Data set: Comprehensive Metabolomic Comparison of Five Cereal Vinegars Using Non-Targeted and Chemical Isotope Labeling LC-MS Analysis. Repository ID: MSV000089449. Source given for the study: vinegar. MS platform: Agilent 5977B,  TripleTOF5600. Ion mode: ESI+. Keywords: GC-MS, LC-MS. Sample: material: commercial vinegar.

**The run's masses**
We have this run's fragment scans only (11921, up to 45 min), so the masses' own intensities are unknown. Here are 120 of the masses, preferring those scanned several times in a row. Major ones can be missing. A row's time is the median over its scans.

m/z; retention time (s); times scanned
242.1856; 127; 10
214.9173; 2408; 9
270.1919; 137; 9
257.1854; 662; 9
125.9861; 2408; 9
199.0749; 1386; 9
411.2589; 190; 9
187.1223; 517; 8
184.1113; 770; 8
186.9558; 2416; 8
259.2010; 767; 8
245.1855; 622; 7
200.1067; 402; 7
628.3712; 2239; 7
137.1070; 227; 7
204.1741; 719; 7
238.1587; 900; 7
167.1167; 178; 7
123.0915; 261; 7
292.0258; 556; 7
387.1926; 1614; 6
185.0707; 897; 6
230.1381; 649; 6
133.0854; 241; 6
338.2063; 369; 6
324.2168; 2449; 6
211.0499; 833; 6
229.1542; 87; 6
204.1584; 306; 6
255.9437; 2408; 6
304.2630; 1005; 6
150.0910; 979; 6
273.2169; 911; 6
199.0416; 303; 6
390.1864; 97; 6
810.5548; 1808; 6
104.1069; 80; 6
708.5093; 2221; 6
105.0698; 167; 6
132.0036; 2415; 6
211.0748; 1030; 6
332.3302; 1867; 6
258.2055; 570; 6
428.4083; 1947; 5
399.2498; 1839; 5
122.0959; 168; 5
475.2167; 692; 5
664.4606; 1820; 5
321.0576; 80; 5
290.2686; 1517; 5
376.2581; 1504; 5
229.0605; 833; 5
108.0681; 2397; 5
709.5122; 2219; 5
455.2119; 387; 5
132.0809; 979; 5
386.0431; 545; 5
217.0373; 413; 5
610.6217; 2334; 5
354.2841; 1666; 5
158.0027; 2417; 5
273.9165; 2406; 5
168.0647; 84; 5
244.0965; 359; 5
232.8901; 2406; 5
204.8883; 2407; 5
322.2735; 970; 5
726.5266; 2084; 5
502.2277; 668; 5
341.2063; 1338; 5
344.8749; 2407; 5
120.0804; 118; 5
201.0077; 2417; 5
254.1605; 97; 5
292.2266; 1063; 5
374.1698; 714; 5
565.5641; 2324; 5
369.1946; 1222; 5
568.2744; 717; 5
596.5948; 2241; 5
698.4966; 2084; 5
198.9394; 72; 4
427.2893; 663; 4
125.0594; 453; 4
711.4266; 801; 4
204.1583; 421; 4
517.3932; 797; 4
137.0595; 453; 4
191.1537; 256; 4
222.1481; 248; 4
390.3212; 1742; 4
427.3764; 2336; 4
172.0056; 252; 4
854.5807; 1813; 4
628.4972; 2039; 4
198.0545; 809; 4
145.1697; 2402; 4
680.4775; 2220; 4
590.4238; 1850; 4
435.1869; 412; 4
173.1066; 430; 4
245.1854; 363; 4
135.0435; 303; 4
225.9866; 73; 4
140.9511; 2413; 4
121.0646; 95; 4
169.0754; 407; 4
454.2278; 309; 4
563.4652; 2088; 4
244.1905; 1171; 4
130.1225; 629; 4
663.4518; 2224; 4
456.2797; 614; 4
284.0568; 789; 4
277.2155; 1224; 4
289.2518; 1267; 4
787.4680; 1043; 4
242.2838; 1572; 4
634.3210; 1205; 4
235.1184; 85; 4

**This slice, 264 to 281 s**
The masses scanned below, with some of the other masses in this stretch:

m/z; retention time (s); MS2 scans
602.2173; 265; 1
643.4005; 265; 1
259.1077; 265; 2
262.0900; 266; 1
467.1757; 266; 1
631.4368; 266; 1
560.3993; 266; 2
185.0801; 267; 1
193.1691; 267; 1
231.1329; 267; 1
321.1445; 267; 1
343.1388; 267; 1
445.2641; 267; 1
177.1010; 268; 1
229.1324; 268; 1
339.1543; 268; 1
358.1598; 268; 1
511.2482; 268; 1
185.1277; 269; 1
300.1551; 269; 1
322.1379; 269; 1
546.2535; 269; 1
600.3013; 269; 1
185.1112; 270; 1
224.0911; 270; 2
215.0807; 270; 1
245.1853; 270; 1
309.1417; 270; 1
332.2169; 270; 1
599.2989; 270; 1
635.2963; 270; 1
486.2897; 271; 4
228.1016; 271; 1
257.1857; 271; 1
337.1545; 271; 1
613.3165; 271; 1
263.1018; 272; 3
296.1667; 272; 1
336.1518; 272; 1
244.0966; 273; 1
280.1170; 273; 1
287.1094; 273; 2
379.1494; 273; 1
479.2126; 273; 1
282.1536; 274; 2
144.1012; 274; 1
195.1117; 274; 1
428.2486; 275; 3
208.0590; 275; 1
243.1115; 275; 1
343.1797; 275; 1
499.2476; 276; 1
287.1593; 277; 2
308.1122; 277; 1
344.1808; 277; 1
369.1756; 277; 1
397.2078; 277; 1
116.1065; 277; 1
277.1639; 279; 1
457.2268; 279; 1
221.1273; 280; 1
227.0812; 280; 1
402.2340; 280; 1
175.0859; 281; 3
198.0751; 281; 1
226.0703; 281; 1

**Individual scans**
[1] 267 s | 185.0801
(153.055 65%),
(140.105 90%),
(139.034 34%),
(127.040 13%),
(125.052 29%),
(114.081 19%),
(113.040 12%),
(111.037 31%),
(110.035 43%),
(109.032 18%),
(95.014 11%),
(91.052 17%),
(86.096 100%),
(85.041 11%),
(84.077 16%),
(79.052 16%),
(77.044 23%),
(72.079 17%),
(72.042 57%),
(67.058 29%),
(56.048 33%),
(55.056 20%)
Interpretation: Losses from the precursor: CH4O to 153.055. Fragments with one fitting formula: 127.040 C6H7O3+.

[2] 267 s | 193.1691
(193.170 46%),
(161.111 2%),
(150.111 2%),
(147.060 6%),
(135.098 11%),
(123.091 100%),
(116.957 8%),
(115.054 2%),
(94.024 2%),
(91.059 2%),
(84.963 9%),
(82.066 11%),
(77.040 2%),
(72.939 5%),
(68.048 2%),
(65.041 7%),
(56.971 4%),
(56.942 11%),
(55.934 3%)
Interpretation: C12H21N2+; most likely C12H20N2 as [M+H]+. No structure assigned.
Peak assignments: 123.091 = C7H11N2+ loss of C5H10 | 193.170 = C12H21N2+ (precursor)

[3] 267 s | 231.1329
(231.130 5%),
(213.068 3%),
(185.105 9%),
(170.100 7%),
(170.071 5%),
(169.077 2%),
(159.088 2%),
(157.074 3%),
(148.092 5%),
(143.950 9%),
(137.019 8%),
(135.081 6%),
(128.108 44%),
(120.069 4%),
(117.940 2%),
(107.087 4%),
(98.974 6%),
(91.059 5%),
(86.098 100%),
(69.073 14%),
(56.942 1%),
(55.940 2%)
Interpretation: Fragments with one fitting formula: 86.098 C5H12N+. Ranked ion formulas (unconfirmed): C10H19N2O4+, score 0.28.

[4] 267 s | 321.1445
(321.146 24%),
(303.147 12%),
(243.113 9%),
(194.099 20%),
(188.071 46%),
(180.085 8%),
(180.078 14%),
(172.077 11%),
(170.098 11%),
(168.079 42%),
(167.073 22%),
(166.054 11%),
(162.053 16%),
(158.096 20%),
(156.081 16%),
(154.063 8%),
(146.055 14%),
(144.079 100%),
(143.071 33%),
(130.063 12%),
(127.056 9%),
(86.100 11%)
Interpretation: C16H21N2O5+; most likely C16H20N2O5 as [M+H]+. No structure assigned.
Peak assignments: 143.071 = C7H11O3+ loss of C9H10N2O2 | 156.081 = C11H10N+ loss of C5H11NO5 | 158.096 = C11H12N+ loss of C5H9NO5 | 166.054 = C11H6N2+• | 167.073 = C12H9N+• | 168.079 = C9H12O3+• | 172.077 = C11H10NO+ loss of C5H11NO4 | 180.078 = C10H12O3+• | 188.071 = C11H10NO2+ loss of C5H11NO3 | 243.113 = C14H15N2O2+ loss of C2H6O3 | 321.146 = C16H21N2O5+ (precursor)

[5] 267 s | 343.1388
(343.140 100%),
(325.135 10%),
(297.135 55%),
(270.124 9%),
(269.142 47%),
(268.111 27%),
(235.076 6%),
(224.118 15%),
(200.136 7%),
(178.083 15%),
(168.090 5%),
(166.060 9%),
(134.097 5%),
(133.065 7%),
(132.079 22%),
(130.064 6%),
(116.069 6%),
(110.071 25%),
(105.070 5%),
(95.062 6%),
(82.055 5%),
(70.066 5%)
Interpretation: C17H19N4O4+; most likely C17H18N4O4 as [M+H]+. No structure assigned.
Peak assignments: 70.066 = C4H8N+ | 105.070 = C8H9+ | 110.071 = C5H8N3+ | 130.064 = C9H8N+ | 133.065 = C9H9O+ | 134.097 = C9H12N+ | 166.060 = C7H8N3O2+ loss of C10H11NO2 | 178.083 = C5H12N3O4+ loss of C12H7N | 224.118 = C14H14N3+ loss of C3H5NO4 | 270.124 = C15H16N3O2+ loss of C2H3NO2 | 297.135 = C16H17N4O2+ loss of CH2O2 | 343.140 = C17H19N4O4+ (precursor)

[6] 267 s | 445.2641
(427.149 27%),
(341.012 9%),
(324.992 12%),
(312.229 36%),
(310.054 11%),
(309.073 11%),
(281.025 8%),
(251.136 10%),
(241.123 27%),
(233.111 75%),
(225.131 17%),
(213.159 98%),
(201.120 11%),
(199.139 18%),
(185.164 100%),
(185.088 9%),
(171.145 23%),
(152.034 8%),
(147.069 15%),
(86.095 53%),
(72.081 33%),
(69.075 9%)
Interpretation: Best ion formula, uncertain: C20H37N4O7+.
Peak assignments: 72.081 = C4H10N+ | 147.069 = C9H9NO+• | 152.034 = C7H6NO3+ | 185.164 = C10H21N2O+ | 213.159 = C11H21N2O2+ | 241.123 = C16H17O2+ | 251.136 = C8H19N4O5+ loss of C12H18O2 | 312.229 = C16H30N3O3+ loss of C4H7NO4

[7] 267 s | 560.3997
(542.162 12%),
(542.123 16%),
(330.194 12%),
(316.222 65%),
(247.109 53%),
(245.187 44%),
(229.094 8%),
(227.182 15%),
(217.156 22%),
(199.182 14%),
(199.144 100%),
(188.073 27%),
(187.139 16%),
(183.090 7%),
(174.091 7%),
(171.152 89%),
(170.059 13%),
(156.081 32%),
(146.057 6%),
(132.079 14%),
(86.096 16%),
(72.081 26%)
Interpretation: Fragments with one fitting formula: 156.081 C11H10N+, 86.096 C5H12N+, 72.081 C4H10N+.

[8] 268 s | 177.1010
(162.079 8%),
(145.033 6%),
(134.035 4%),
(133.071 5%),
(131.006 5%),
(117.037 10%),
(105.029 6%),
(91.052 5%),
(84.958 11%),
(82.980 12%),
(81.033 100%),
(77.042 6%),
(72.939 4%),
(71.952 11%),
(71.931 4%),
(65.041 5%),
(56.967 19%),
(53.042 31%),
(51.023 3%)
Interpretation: C10H13N2O+; most likely C10H12N2O as [M+H]+. No structure assigned.
Peak assignments: 81.033 = C5H5O+ loss of C5H8N2

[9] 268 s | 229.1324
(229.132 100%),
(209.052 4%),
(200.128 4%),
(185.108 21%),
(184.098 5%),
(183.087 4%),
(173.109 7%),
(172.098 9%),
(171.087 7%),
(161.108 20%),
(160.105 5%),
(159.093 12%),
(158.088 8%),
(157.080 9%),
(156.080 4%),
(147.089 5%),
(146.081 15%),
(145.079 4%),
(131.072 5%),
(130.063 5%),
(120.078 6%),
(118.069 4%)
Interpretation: Not annotated.

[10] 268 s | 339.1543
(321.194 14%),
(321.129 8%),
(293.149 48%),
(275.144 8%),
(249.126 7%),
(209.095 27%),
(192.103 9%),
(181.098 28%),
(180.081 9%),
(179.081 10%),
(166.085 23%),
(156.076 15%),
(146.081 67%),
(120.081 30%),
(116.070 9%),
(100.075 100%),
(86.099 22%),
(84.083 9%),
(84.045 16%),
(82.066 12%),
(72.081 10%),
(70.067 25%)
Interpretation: C16H23N2O6+; most likely C16H22N2O6 as [M+H]+. No structure assigned. Class: Carboxylic acids and derivatives.
Peak assignments: 72.081 = C4H10N+ | 82.066 = C5H8N+ | 84.045 = C4H6NO+ | 100.075 = C5H10NO+ | 116.070 = C5H10NO2+ | 120.081 = C8H10N+ | 146.081 = C6H12NO3+ loss of C10H11NO3 | 179.081 = C9H11N2O2+ loss of C7H12O4 | 180.081 = C13H10N+ | 181.098 = C9H13N2O2+ loss of C7H10O4 | 192.103 = C11H14NO2+ loss of C5H9NO4 | 293.149 = C15H21N2O4+ loss of CH2O2

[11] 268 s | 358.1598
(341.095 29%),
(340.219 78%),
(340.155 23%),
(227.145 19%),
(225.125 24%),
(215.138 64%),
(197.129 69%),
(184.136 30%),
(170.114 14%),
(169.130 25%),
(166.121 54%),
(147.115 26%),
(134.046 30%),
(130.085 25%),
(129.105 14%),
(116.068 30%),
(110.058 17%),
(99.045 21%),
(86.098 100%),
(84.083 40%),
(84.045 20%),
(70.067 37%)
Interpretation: Best ion formula, uncertain: C15H24N3O7+. The call may need more than this one scan.

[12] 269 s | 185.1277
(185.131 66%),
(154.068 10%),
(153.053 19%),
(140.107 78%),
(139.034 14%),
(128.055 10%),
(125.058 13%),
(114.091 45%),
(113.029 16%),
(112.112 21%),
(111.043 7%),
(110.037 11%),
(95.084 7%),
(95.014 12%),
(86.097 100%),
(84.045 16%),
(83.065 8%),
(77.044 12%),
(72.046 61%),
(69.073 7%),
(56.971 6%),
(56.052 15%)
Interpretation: Losses from the precursor: CH3NO to 140.107. Fragments with one fitting formula: 112.112 C7H14N+, 86.097 C5H12N+, 84.045 C4H6NO+.

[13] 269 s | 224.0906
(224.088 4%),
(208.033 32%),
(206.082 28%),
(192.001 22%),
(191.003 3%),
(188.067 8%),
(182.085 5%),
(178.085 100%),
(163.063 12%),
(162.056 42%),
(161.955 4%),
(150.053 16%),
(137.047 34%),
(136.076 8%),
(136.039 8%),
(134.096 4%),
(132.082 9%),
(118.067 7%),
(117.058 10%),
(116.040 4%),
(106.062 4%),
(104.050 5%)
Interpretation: C11H14NO4+; most likely C11H13NO4 as [M+H]+. No structure assigned.
Peak assignments: 104.050 = C7H6N+ loss of C4H8O4 | 132.082 = C9H10N+ loss of C2H4O4 | 136.039 = C7H6NO2+ loss of C4H8O2 | 136.076 = C8H10NO+ loss of C3H4O3 | 137.047 = C7H7NO2+• | 163.063 = C9H9NO2+• | 178.085 = C10H12NO2+ loss of CH2O2 | 206.082 = C11H12NO3+ loss of H2O

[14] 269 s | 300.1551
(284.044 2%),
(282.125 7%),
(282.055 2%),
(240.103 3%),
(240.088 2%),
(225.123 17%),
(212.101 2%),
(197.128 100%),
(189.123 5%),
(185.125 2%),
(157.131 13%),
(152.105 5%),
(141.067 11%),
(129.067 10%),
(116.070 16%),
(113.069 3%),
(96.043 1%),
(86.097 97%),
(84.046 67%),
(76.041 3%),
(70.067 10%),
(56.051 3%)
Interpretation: C13H22N3O5+; most likely C13H21N3O5 as [M+H]+. No structure assigned.
Peak assignments: 84.046 = C4H6NO+ | 86.097 = C5H12N+ | 116.070 = C5H10NO2+ loss of C8H12N2O3 | 129.067 = C5H9N2O2+ loss of C8H13NO3 | 141.067 = C6H9N2O2+ loss of C7H13NO3 | 189.123 = C8H17N2O3+ loss of C5H5NO2 | 197.128 = C10H17N2O2+ loss of C3H5NO3 | 225.123 = C11H17N2O3+ loss of C2H5NO2

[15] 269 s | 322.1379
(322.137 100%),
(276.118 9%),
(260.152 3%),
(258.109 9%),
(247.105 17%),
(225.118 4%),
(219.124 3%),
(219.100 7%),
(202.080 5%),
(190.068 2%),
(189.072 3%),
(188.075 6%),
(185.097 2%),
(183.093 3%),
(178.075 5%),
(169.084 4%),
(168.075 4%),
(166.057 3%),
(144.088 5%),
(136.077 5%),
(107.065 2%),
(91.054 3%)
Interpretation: C13H21N3NaO5+; most likely C13H21N3O5 as [M+Na]+. No structure assigned. Another ion of the same compound would help confirm this.
Peak assignments: 91.054 = C7H7+ | 168.075 = C5H11N3NaO2+ loss of C8H10O3 | 169.084 = C7H14NaO3+ loss of C6H7N3O2 | 190.068 = C5H13NNaO5+ loss of C8H8N2 | 202.080 = C5H13N3NaO4+ loss of C8H8O | 219.100 = C11H16NaO3+ loss of C2H5N3O2 | 247.105 = C11H16N2NaO3+ loss of C2H5NO2 | 322.137 = C13H21N3NaO5+ (precursor)

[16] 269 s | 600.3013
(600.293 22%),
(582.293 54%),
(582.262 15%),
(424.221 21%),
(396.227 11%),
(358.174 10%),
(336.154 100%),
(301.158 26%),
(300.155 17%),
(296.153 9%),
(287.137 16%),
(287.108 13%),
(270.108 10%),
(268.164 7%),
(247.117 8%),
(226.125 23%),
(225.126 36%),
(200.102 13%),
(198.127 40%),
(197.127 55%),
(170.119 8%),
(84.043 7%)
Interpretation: Losses from the precursor: H2O to 582.293.

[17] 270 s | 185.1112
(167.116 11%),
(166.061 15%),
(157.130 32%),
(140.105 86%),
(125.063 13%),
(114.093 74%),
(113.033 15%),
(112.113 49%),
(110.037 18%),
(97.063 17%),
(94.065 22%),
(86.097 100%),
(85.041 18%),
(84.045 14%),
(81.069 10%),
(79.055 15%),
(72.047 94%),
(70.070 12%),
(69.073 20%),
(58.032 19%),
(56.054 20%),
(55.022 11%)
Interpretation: Fragments with one fitting formula: 112.113 C7H14N+, 94.065 C6H8N+, 86.097 C5H12N+, 81.069 C6H9+, 79.055 C6H7+.

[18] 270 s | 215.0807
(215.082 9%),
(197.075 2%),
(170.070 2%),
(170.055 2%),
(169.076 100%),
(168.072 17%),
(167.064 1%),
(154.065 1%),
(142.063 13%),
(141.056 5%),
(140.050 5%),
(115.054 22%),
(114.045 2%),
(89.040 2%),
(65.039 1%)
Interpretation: C12H11N2O2+; most likely C12H10N2O2 as [M+H]+. No structure assigned.
Peak assignments: 115.054 = C9H7+ loss of C3H4N2O2 | 140.050 = C10H6N+ loss of C2H5NO2 | 169.076 = C11H9N2+ loss of CH2O2 | 215.082 = C12H11N2O2+ (precursor)

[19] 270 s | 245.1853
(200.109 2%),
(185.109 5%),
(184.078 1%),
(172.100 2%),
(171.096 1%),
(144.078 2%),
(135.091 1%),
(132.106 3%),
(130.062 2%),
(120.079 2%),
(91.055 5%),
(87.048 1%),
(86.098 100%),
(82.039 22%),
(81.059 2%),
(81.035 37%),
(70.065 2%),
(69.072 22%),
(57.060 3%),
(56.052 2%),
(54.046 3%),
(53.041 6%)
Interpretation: The ion is C12H25N2O3+. This scan alone may not settle the call. Much of the strong signal is not assigned to this ion.

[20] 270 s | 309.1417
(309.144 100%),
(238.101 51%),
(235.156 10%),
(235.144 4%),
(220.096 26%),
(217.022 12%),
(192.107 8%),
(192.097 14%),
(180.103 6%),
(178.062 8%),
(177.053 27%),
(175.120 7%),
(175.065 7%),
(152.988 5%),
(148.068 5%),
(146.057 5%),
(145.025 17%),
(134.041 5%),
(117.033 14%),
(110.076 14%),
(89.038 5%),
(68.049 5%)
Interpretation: Best ion formula, uncertain: C15H21N2O5+. The call may need more than this one scan.

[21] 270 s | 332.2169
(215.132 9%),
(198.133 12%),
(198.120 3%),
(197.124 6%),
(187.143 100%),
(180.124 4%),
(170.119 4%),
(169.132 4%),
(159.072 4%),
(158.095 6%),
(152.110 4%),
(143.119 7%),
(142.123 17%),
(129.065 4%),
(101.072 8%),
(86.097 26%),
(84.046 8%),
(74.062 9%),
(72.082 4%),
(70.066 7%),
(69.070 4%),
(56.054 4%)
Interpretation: C15H30N3O5+; most likely C15H29N3O5 as [M+H]+. No structure assigned.
Peak assignments: 69.070 = C5H9+ | 84.046 = C4H6NO+ | 86.097 = C5H12N+ | 142.123 = C8H16NO+ loss of C7H14N2O4 | 143.119 = C7H15N2O+ loss of C8H15NO4 | 158.095 = C11H12N+ | 170.119 = C9H16NO2+ loss of C6H14N2O3 | 187.143 = C9H19N2O2+ loss of C6H11NO3

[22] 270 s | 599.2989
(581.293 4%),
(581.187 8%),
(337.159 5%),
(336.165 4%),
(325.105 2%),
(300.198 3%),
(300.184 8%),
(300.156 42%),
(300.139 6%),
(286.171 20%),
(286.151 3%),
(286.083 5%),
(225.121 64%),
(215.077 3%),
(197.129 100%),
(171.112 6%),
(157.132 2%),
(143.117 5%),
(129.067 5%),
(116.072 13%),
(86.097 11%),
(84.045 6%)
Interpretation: Fragments with one fitting formula: 86.097 C5H12N+, 84.045 C4H6NO+.

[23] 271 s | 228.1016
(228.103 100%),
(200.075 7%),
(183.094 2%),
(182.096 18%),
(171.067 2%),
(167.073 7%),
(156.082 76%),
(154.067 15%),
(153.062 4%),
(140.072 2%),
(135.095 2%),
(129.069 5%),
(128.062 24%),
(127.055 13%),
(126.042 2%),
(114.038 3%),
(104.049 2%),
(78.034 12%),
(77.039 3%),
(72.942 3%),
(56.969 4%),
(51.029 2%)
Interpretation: The ion is C14H14NO2+.
Candidates for C14H14NO2 [M]+, with the chance of each: 2-(3-phenylpyridin-1-ium-1-yl)propanoic acid, CC(C(=O)O)[n+]1cccc(-c2ccccc2)c1 18% | CC(C(=O)O)[n+]1ccc(-c2ccccc2)cc1 (in silico) 7% | 3-(4-phenylpyridin-1-ium-1-yl)propanoic acid, O=C(O)CC[n+]1ccc(-c2ccccc2)cc1 7% | none of these 68%
Peak assignments: 78.034 = C5H4N+ loss of C9H10O2 | 127.055 = C10H7+ loss of C4H7NO2 | 128.062 = C10H8+• | 156.082 = C11H10N+ loss of C3H4O2 | 182.096 = C13H12N+ loss of CH2O2 | 228.103 = C14H14NO2+ (precursor)

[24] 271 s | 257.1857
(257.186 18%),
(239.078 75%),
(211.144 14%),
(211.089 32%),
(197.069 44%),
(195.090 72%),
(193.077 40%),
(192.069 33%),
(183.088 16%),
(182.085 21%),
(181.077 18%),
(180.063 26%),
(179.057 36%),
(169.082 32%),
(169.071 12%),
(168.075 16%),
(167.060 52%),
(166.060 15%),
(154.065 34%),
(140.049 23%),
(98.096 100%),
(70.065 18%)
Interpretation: Losses from the precursor: C2H6O to 211.144. Fragments with one fitting formula: 98.096 C6H12N+, 70.065 C4H8N+.

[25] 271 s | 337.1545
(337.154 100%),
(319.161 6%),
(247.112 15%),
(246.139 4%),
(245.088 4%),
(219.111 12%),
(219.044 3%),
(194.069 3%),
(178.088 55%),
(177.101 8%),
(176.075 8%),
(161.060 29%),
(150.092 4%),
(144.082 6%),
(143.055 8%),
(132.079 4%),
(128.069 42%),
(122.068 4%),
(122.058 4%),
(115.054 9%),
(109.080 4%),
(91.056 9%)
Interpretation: Fragments with one fitting formula: 150.092 C9H12NO+, 115.054 C9H7+.

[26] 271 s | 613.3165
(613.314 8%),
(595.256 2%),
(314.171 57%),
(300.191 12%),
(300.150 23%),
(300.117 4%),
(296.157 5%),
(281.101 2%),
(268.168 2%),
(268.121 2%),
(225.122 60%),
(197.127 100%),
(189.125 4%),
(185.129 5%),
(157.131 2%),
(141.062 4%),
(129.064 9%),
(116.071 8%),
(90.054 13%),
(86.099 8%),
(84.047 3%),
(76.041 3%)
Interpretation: Fragments with one fitting formula: 116.071 C5H10NO2+, 90.054 C3H8NO2+.

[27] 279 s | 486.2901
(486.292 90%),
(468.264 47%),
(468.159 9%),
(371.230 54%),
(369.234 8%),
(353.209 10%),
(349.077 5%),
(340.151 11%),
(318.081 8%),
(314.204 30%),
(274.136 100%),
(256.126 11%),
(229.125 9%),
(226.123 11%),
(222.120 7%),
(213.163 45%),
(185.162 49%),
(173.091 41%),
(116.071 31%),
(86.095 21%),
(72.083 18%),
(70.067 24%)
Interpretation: Best ion formula, uncertain: C22H40N5O7+.
Peak assignments: 116.071 = C5H10NO2+ | 213.163 = C16H21+ | 222.120 = C6H16N5O4+ | 226.123 = C15H16NO+ | 256.126 = C6H18N5O6+ | 274.136 = C6H20N5O7+ | 314.204 = C10H28N5O6+ loss of C12H12O | 340.151 = C15H22N3O6+ loss of C7H18N2O | 369.234 = C14H33N4O7+ loss of C8H7N | 371.230 = C17H31N4O5+ loss of C5H9NO2 | 486.292 = C22H40N5O7+ (precursor)

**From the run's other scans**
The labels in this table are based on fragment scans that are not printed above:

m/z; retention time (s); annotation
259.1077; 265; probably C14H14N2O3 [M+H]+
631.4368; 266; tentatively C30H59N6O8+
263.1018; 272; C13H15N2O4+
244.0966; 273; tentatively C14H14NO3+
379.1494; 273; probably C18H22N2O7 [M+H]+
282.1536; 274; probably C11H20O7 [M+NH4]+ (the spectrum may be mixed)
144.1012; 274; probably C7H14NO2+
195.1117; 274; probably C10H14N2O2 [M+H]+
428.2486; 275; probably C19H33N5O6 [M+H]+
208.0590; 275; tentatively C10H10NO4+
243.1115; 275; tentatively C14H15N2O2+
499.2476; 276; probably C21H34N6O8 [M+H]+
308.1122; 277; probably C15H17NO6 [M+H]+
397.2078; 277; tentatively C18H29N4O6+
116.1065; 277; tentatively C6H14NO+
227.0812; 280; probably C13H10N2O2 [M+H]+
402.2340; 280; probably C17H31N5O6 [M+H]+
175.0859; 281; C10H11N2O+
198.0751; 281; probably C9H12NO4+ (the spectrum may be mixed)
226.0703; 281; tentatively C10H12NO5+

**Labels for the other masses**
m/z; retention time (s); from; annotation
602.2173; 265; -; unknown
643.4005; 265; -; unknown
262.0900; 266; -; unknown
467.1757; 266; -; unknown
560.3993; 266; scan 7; unknown
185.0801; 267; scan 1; unknown
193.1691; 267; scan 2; probably C12H20N2 [M+H]+
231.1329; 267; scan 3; unknown
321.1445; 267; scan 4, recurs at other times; probably C16H20N2O5 [M+H]+ (perhaps background, or a peak's tail)
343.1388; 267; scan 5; probably C17H18N4O4 [M+H]+
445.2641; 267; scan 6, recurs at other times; tentatively C20H37N4O7+ (perhaps background, or a peak's tail)
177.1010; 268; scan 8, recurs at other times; probably C10H12N2O [M+H]+ (perhaps background, or a peak's tail)
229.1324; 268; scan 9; unknown
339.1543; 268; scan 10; probably C16H22N2O6 [M+H]+
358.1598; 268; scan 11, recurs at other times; tentatively C15H24N3O7+ (perhaps background, or a peak's tail)
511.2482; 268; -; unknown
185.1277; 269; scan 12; unknown
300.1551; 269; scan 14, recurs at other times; probably C13H21N3O5 [M+H]+ (perhaps background, or a peak's tail)
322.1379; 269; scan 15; probably C13H21N3O5 [M+Na]+
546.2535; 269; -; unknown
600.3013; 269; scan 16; unknown
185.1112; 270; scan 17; unknown
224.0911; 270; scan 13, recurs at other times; probably C11H13NO4 [M+H]+ (perhaps background, or a peak's tail)
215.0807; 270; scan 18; probably C12H10N2O2 [M+H]+
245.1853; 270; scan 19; probably C12H25N2O3+ (the spectrum may be mixed)
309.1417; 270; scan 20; tentatively C15H21N2O5+
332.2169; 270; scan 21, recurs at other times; probably C15H29N3O5 [M+H]+ (perhaps background, or a peak's tail)
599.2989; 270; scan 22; unknown
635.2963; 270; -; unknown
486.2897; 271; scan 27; tentatively C22H40N5O7+
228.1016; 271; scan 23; C14H14NO2+
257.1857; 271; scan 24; unknown
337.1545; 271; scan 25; unknown
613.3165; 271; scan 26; unknown
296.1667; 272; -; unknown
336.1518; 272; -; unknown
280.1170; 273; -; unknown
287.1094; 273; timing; probably [M+Na]+ of the molecule that gives 282.1536 (C11H20O7)
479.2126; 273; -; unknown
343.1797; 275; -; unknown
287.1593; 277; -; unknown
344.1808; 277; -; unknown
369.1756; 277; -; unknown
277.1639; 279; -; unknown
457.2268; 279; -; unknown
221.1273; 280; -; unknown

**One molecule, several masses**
- At 274 s, 2 masses probably come from one molecule, C11H20O7: 282.1536 [M+NH4]+ and 287.1094 [M+Na]+.